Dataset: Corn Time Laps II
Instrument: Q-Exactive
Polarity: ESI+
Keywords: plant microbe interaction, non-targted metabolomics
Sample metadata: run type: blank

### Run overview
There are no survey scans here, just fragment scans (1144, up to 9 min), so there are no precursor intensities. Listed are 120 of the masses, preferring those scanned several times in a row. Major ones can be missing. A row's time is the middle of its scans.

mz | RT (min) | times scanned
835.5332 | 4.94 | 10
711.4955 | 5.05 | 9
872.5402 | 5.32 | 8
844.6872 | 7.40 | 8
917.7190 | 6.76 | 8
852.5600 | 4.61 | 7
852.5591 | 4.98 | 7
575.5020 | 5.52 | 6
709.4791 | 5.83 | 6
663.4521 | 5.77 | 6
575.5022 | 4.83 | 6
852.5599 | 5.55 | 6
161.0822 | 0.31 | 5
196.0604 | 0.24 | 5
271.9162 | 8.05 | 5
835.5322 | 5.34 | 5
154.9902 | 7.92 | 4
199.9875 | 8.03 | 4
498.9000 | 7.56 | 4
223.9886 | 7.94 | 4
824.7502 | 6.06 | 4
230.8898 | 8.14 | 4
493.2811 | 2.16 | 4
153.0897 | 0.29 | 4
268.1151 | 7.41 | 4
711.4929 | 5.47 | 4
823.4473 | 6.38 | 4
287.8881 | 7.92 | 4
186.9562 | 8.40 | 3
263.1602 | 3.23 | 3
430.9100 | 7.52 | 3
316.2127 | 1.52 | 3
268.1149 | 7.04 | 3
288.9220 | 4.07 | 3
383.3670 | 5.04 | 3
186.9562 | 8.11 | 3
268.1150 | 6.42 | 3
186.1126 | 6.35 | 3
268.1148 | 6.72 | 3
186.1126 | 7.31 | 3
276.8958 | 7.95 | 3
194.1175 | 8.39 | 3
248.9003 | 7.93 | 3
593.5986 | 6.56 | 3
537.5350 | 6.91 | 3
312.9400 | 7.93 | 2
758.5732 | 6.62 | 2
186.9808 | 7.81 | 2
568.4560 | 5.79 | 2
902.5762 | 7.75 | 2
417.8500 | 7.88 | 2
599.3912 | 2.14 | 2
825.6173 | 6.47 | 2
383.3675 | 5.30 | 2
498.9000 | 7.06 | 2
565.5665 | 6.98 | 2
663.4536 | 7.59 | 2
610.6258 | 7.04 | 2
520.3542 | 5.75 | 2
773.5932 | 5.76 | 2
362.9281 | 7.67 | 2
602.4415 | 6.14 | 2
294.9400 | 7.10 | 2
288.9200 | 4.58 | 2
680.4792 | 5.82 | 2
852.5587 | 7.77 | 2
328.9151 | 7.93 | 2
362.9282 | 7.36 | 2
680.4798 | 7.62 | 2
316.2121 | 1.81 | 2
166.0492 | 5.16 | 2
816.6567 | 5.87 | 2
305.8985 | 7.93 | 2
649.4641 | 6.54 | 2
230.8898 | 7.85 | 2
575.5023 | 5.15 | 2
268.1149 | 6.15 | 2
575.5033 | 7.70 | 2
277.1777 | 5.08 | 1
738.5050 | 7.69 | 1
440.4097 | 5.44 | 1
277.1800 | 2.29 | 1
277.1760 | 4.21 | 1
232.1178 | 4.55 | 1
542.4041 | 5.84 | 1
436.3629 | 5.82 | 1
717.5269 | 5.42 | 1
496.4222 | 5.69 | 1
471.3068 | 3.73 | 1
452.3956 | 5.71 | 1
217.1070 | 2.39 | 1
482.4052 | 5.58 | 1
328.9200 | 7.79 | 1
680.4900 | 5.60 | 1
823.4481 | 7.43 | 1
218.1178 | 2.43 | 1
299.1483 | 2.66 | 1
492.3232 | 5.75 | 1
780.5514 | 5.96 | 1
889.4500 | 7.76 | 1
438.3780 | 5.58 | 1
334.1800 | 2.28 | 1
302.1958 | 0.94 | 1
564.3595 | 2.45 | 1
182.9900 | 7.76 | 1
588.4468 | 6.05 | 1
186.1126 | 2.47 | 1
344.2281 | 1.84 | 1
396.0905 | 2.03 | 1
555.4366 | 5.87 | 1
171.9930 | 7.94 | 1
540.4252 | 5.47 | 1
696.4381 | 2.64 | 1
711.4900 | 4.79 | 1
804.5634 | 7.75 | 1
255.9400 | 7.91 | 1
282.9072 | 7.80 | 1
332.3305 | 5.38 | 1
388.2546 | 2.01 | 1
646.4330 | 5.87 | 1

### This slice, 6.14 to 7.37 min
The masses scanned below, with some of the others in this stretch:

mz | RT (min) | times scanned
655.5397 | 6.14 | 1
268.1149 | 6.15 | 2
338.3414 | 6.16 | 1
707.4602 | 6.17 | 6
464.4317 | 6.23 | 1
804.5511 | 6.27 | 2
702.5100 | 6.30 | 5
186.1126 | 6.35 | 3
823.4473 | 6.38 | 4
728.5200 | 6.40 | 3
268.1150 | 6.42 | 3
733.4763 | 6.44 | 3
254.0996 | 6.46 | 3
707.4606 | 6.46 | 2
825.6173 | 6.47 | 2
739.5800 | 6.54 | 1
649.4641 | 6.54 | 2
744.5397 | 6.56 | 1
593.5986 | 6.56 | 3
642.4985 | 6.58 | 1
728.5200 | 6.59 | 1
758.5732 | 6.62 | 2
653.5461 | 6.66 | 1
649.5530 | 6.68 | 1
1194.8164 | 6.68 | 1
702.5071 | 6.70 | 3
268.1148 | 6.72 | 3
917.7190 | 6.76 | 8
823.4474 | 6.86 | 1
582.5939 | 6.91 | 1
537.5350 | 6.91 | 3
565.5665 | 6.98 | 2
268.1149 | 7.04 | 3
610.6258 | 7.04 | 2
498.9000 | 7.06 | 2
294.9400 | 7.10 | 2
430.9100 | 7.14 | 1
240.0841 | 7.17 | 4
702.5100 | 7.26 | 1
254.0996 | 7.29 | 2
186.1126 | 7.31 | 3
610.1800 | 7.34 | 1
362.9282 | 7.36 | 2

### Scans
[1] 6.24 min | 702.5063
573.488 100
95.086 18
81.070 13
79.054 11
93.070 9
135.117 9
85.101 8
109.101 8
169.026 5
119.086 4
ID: Composition C38H73NO8P+; not identified further. Estimated probability 0.99.
Assigned peaks:
  573.488: C37H65O4+
  169.026: C4H10O5P+
  135.117: C10H15+
  119.086: C9H11+
  109.101: C8H13+
  95.086: C7H11+
  93.070: C7H9+
  85.101: C6H13+
  81.070: C6H9+
  79.054: C6H7+

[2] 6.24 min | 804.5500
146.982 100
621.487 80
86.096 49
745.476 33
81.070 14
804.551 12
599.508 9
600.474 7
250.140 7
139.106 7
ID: Likely formula C44H80NO8P ([M+Na]+, ion C44H80NNaO8P+). Estimated probability 0.95.
Assigned peaks:
  804.551: C44H80NNaO8P+ (precursor)
  745.476: C41H71NaO8P+ loss of C3H9N
  146.982: C2H5NaO4P+
  86.096: C5H12N+
  81.070: C6H9+

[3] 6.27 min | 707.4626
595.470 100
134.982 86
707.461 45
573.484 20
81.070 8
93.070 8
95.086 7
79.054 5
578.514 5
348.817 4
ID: Likely formula C38H69O8P ([M+Na]+, ion C38H69NaO8P+). Estimated probability 0.93. Class: Glycerophospholipids.
Assigned peaks:
  707.461: C38H69NaO8P+ (precursor)
  573.484: C35H66NaO4+
  134.982: CH5NaO4P+
  95.086: C7H11+
  93.070: C7H9+
  81.070: C6H9+
  79.054: C6H7+

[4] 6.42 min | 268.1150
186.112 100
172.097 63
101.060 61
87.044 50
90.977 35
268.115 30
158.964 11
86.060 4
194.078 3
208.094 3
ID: Likely formula C11H19NO5 ([M+Na]+, ion C11H19NNaO5+). This ion alone may not settle the call. Estimated probability 0.74.
Assigned peaks:
  268.115: C11H19NNaO5+ (precursor)
  186.112: C9H16NO3+ loss of C2H3NaO2
  172.097: C8H14NO3+ loss of C3H5NaO2
  101.060: C5H9O2+
  87.044: C4H7O2+

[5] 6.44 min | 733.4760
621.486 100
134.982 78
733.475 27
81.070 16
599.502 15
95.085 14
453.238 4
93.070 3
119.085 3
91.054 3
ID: Best ion formula, uncertain: C40H71NaO8P+. Estimated probability 0.76.
Assigned peaks:
  733.475: C40H71NaO8P+ (precursor)
  134.982: CH5NaO4P+
  95.085: C7H11+
  81.070: C6H9+

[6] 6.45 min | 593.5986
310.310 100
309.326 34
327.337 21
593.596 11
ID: [M+H]+ of C38H76N2O2; probably CCCCCCCCCCCCCCCCCC(=O)NCCNC(=O)CCCCCCCCCCCCCCCCC or a near isomer. Estimated probability 0.75. Class: Fatty Acyls.
Assigned peaks:
  593.596: C38H77N2O2+ (precursor)
  327.337: C20H43N2O+
  310.310: C20H40NO+
  309.326: C20H41N2+

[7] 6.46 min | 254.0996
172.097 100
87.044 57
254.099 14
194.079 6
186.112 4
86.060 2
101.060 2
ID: Tentatively 2-[acetyl(2-acetyloxyethyl)amino]ethyl acetate, CC(=O)OCCN(CCOC(C)=O)C(C)=O (C10H17NO5, [M+Na]+). Estimated probability 0.65. Class: Carboxylic acids and derivatives.
Ranked candidates for C10H17NO5 [M+Na]+:
  2-[acetyl(2-acetyloxyethyl)amino]ethyl acetate, CC(=O)OCCN(CCOC(C)=O)C(C)=O 0.65
  other 0.35
Assigned peaks:
  254.099: C10H17NNaO5+ (precursor)
  194.079: C8H13NNaO3+ loss of C2H4O2
  186.112: C9H16NO3+ loss of CHNaO2
  172.097: C8H14NO3+ loss of C2H3NaO2
  87.044: C4H7O2+

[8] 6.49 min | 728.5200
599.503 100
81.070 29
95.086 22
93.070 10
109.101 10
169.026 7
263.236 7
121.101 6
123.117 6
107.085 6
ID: [M+NH4]+ of C40H71O8P; probably CCCCCC=CCC=CCCCCCCCC(=O)OCC(COP(=O)(O)OC)OC(=O)CCCCCCCC=CCC=CCCCCC or a near isomer. Estimated probability 0.74. Class: Glycerophospholipids.
Assigned peaks:
  599.503: C39H67O4+
  263.236: C18H31O+
  169.026: C4H10O5P+
  123.117: C9H15+
  121.101: C9H13+
  109.101: C8H13+
  107.085: C8H11+
  95.086: C7H11+
  93.070: C7H9+
  81.070: C6H9+

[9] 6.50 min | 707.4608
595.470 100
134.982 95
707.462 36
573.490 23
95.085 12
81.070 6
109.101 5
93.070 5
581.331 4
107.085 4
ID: Likely formula C38H69O8P ([M+Na]+, ion C38H69NaO8P+). Estimated probability 0.94. Class: Glycerophospholipids.
Assigned peaks:
  707.462: C38H69NaO8P+ (precursor)
  573.490: C37H65O4+
  134.982: CH5NaO4P+
  109.101: C8H13+
  95.085: C7H11+
  93.070: C7H9+
  81.070: C6H9+

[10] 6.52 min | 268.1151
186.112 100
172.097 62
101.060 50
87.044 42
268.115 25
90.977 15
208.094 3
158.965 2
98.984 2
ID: Likely formula C11H19NO5 ([M+Na]+, ion C11H19NNaO5+). This ion alone may not settle the call. Estimated probability 0.74.
Assigned peaks:
  268.115: C11H19NNaO5+ (precursor)
  186.112: C9H16NO3+ loss of C2H3NaO2
  172.097: C8H14NO3+ loss of C3H5NaO2
  101.060: C5H9O2+
  87.044: C4H7O2+

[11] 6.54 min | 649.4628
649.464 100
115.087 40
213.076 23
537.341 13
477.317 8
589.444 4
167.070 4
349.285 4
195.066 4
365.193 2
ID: Likely formula C36H66O8 ([M+Na]+, ion C36H66NaO8+). Estimated probability 0.85. Class: Carboxylic acids and derivatives. A better scan would help confirm this.
Assigned peaks:
  649.464: C36H66NaO8+ (precursor)
  589.444: C34H62NaO6+ loss of C2H4O2
  537.341: C28H50NaO8+
  477.317: C26H46NaO6+
  365.193: C18H30NaO6+
  213.076: C10H13O5+
  195.066: C10H11O4+
  167.070: C9H11O3+

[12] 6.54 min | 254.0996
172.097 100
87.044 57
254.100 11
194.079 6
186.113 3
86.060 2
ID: Tentatively 2-[acetyl(2-acetyloxyethyl)amino]ethyl acetate, CC(=O)OCCN(CCOC(C)=O)C(C)=O (C10H17NO5, [M+Na]+). Estimated probability 0.65.
Ranked candidates for C10H17NO5 [M+Na]+:
  2-[acetyl(2-acetyloxyethyl)amino]ethyl acetate, CC(=O)OCCN(CCOC(C)=O)C(C)=O 0.65
  other 0.35
Assigned peaks:
  254.100: C10H17NNaO5+ (precursor)
  194.079: C8H13NNaO3+ loss of C2H4O2
  172.097: C8H14NO3+ loss of C2H3NaO2
  87.044: C4H7O2+

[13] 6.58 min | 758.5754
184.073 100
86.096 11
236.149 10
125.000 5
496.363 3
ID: Formula candidates: C40H81NNaO10+ 0.39. Low-mass fragments fit 86.096 C5H12N+.

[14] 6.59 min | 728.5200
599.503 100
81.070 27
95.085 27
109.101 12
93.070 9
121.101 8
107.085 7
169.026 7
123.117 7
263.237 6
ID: [M+NH4]+ of C40H71O8P; probably CCCCCC=CCC=CCCCCCCCC(=O)OCC(COP(=O)(O)OC)OC(=O)CCCCCCCC=CCC=CCCCCC or a near isomer. Estimated probability 0.74.
Assigned peaks:
  599.503: C39H67O4+
  263.237: C18H31O+
  169.026: C4H10O5P+
  123.117: C9H15+
  121.101: C9H13+
  109.101: C8H13+
  107.085: C8H11+
  95.085: C7H11+
  93.070: C7H9+
  81.070: C6H9+

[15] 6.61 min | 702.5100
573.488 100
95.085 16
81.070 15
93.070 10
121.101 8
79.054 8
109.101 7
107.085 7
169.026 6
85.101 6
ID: Tentatively CCC=CCC=CCC=CCCCCCCCC(=O)OC(COC(=O)CCCCCCCCCCCCCCC)COP(=O)(O)OC or a related isomer (C38H69O8P, [M+NH4]+). Estimated probability 0.61. Class: Glycerophospholipids.
Assigned peaks:
  573.488: C37H65O4+
  169.026: C4H10O5P+
  121.101: C9H13+
  109.101: C8H13+
  107.085: C8H11+
  95.085: C7H11+
  93.070: C7H9+
  85.101: C6H13+
  81.070: C6H9+
  79.054: C6H7+

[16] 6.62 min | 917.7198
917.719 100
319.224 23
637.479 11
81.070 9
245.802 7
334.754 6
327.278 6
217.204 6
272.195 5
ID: Best ion formula, uncertain: C57H98NaO7+.
Assigned peaks:
  917.719: C57H98NaO7+ (precursor)
  319.224: C18H32NaO3+
  81.070: C6H9+

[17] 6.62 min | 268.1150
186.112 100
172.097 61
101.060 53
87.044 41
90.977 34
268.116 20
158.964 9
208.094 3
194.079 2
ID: Best ion formula, uncertain: C11H19NNaO5+. This ion alone may not settle the call. Estimated probability 0.67.
Assigned peaks:
  268.116: C11H19NNaO5+ (precursor)
  186.112: C9H16NO3+ loss of C2H3NaO2
  172.097: C8H14NO3+ loss of C3H5NaO2
  101.060: C5H9O2+
  87.044: C4H7O2+

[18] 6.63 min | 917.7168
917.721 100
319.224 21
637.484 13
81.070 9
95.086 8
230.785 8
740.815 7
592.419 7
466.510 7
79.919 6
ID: Best ion formula, uncertain: C57H98NaO7+.
Assigned peaks:
  917.721: C57H98NaO7+ (precursor)
  637.484: C41H65O5+
  319.224: C18H32NaO3+
  95.086: C7H11+
  81.070: C6H9+

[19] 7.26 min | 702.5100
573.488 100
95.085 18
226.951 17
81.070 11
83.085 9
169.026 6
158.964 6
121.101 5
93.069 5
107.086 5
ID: Composition C38H73NO8P+; not identified further. Estimated probability 0.93. Class: Glycerophospholipids. A better scan would help confirm this.
Assigned peaks:
  573.488: C37H65O4+
  169.026: C4H10O5P+
  121.101: C9H13+
  107.086: C8H11+
  95.085: C7H11+
  93.069: C7H9+
  83.085: C6H11+
  81.070: C6H9+

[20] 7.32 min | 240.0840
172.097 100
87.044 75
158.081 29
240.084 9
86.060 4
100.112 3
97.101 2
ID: Formula candidates: C9H15NNaO5+ 0.20. Low-mass fragments fit 158.081 C7H12NO3+, 87.044 C4H7O2+.

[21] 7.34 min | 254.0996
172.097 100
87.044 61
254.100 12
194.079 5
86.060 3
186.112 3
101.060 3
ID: Tentatively 2-[acetyl(2-acetyloxyethyl)amino]ethyl acetate, CC(=O)OCCN(CCOC(C)=O)C(C)=O (C10H17NO5, [M+Na]+). Estimated probability 0.65. Class: Carboxylic acids and derivatives.
Ranked candidates for C10H17NO5 [M+Na]+:
  2-[acetyl(2-acetyloxyethyl)amino]ethyl acetate, CC(=O)OCCN(CCOC(C)=O)C(C)=O 0.65
  other 0.35
Assigned peaks:
  254.100: C10H17NNaO5+ (precursor)
  194.079: C8H13NNaO3+ loss of C2H4O2
  172.097: C8H14NO3+ loss of C2H3NaO2
  87.044: C4H7O2+

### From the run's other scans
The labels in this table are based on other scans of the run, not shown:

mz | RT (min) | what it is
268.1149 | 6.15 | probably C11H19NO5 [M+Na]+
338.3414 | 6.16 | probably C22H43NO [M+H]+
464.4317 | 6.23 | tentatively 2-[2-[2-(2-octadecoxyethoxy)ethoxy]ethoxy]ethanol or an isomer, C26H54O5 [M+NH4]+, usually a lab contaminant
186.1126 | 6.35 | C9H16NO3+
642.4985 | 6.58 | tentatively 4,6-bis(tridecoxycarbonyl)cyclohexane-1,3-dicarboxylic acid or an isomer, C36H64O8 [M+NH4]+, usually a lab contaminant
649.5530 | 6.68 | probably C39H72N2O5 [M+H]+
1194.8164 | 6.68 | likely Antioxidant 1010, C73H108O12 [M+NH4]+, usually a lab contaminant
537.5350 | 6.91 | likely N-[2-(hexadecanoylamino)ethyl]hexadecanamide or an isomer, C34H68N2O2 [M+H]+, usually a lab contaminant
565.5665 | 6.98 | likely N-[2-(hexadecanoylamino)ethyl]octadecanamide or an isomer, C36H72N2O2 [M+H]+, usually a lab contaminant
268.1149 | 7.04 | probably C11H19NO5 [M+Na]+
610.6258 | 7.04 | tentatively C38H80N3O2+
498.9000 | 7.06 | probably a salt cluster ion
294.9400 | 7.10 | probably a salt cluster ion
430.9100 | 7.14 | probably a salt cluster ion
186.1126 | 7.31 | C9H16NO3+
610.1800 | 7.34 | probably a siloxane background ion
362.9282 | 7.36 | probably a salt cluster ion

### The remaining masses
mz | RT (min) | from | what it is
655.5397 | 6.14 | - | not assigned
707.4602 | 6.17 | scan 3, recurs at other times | probably C38H69O8P [M+Na]+ (perhaps background, or a peak's tail)
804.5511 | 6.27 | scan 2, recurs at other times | probably C44H80NO8P [M+Na]+ (perhaps background, or a peak's tail)
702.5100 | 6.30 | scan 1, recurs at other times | C38H73NO8P+ (perhaps background, or a peak's tail)
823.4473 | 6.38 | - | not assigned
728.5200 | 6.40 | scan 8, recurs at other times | likely CCCCCC=CCC=CCCCCCCCC(=O)OCC(COP(=O)(O)OC)OC(=O)CCCCCCCC=CCC=CCCCCC or an isomer, C40H71O8P [M+NH4]+ (perhaps background, or a peak's tail)
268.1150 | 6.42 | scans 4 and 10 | probably C11H19NO5 [M+Na]+
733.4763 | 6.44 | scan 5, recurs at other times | tentatively C40H71NaO8P+ (perhaps background, or a peak's tail)
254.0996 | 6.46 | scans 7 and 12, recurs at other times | tentatively 2-[acetyl(2-acetyloxyethyl)amino]ethyl acetate, C10H17NO5 [M+Na]+, usually a lab contaminant (perhaps background, or a peak's tail)
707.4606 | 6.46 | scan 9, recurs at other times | probably C38H69O8P [M+Na]+ (perhaps background, or a peak's tail)
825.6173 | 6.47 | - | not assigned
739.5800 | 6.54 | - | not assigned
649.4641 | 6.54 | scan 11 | probably C36H66O8 [M+Na]+
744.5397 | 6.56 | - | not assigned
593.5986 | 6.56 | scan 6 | likely CCCCCCCCCCCCCCCCCC(=O)NCCNC(=O)CCCCCCCCCCCCCCCCC or an isomer, C38H76N2O2 [M+H]+, usually a lab contaminant
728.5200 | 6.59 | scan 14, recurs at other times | likely CCCCCC=CCC=CCCCCCCCC(=O)OCC(COP(=O)(O)OC)OC(=O)CCCCCCCC=CCC=CCCCCC or an isomer, C40H71O8P [M+NH4]+ (perhaps background, or a peak's tail)
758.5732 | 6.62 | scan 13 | not assigned
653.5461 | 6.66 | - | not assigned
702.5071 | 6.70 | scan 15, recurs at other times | tentatively CCC=CCC=CCC=CCCCCCCCC(=O)OC(COC(=O)CCCCCCCCCCCCCCC)COP(=O)(O)OC or an isomer, C38H69O8P [M+NH4]+ (perhaps background, or a peak's tail)
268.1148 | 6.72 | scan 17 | tentatively C11H19NNaO5+
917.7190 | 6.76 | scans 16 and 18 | tentatively C57H98NaO7+
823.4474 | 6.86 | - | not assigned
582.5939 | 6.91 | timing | probably [M+NH4]+ of the molecule that gives 565.5665 (likely N-[2-(hexadecanoylamino)ethyl]octadecanamide or an isomer), usually a lab contaminant
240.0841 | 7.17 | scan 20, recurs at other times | not assigned (perhaps background, or a peak's tail)
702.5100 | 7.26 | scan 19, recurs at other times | probably C38H73NO8P+ (perhaps background, or a peak's tail)
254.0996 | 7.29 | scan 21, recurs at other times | tentatively 2-[acetyl(2-acetyloxyethyl)amino]ethyl acetate, C10H17NO5 [M+Na]+, usually a lab contaminant (perhaps background, or a peak's tail)

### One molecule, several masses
- At 6.98 min, 2 masses probably come from one molecule, likely N-[2-(hexadecanoylamino)ethyl]octadecanamide or an isomer (C36H72N2O2), usually a lab contaminant: 565.5665 [M+H]+ and 582.5939 [M+NH4]+.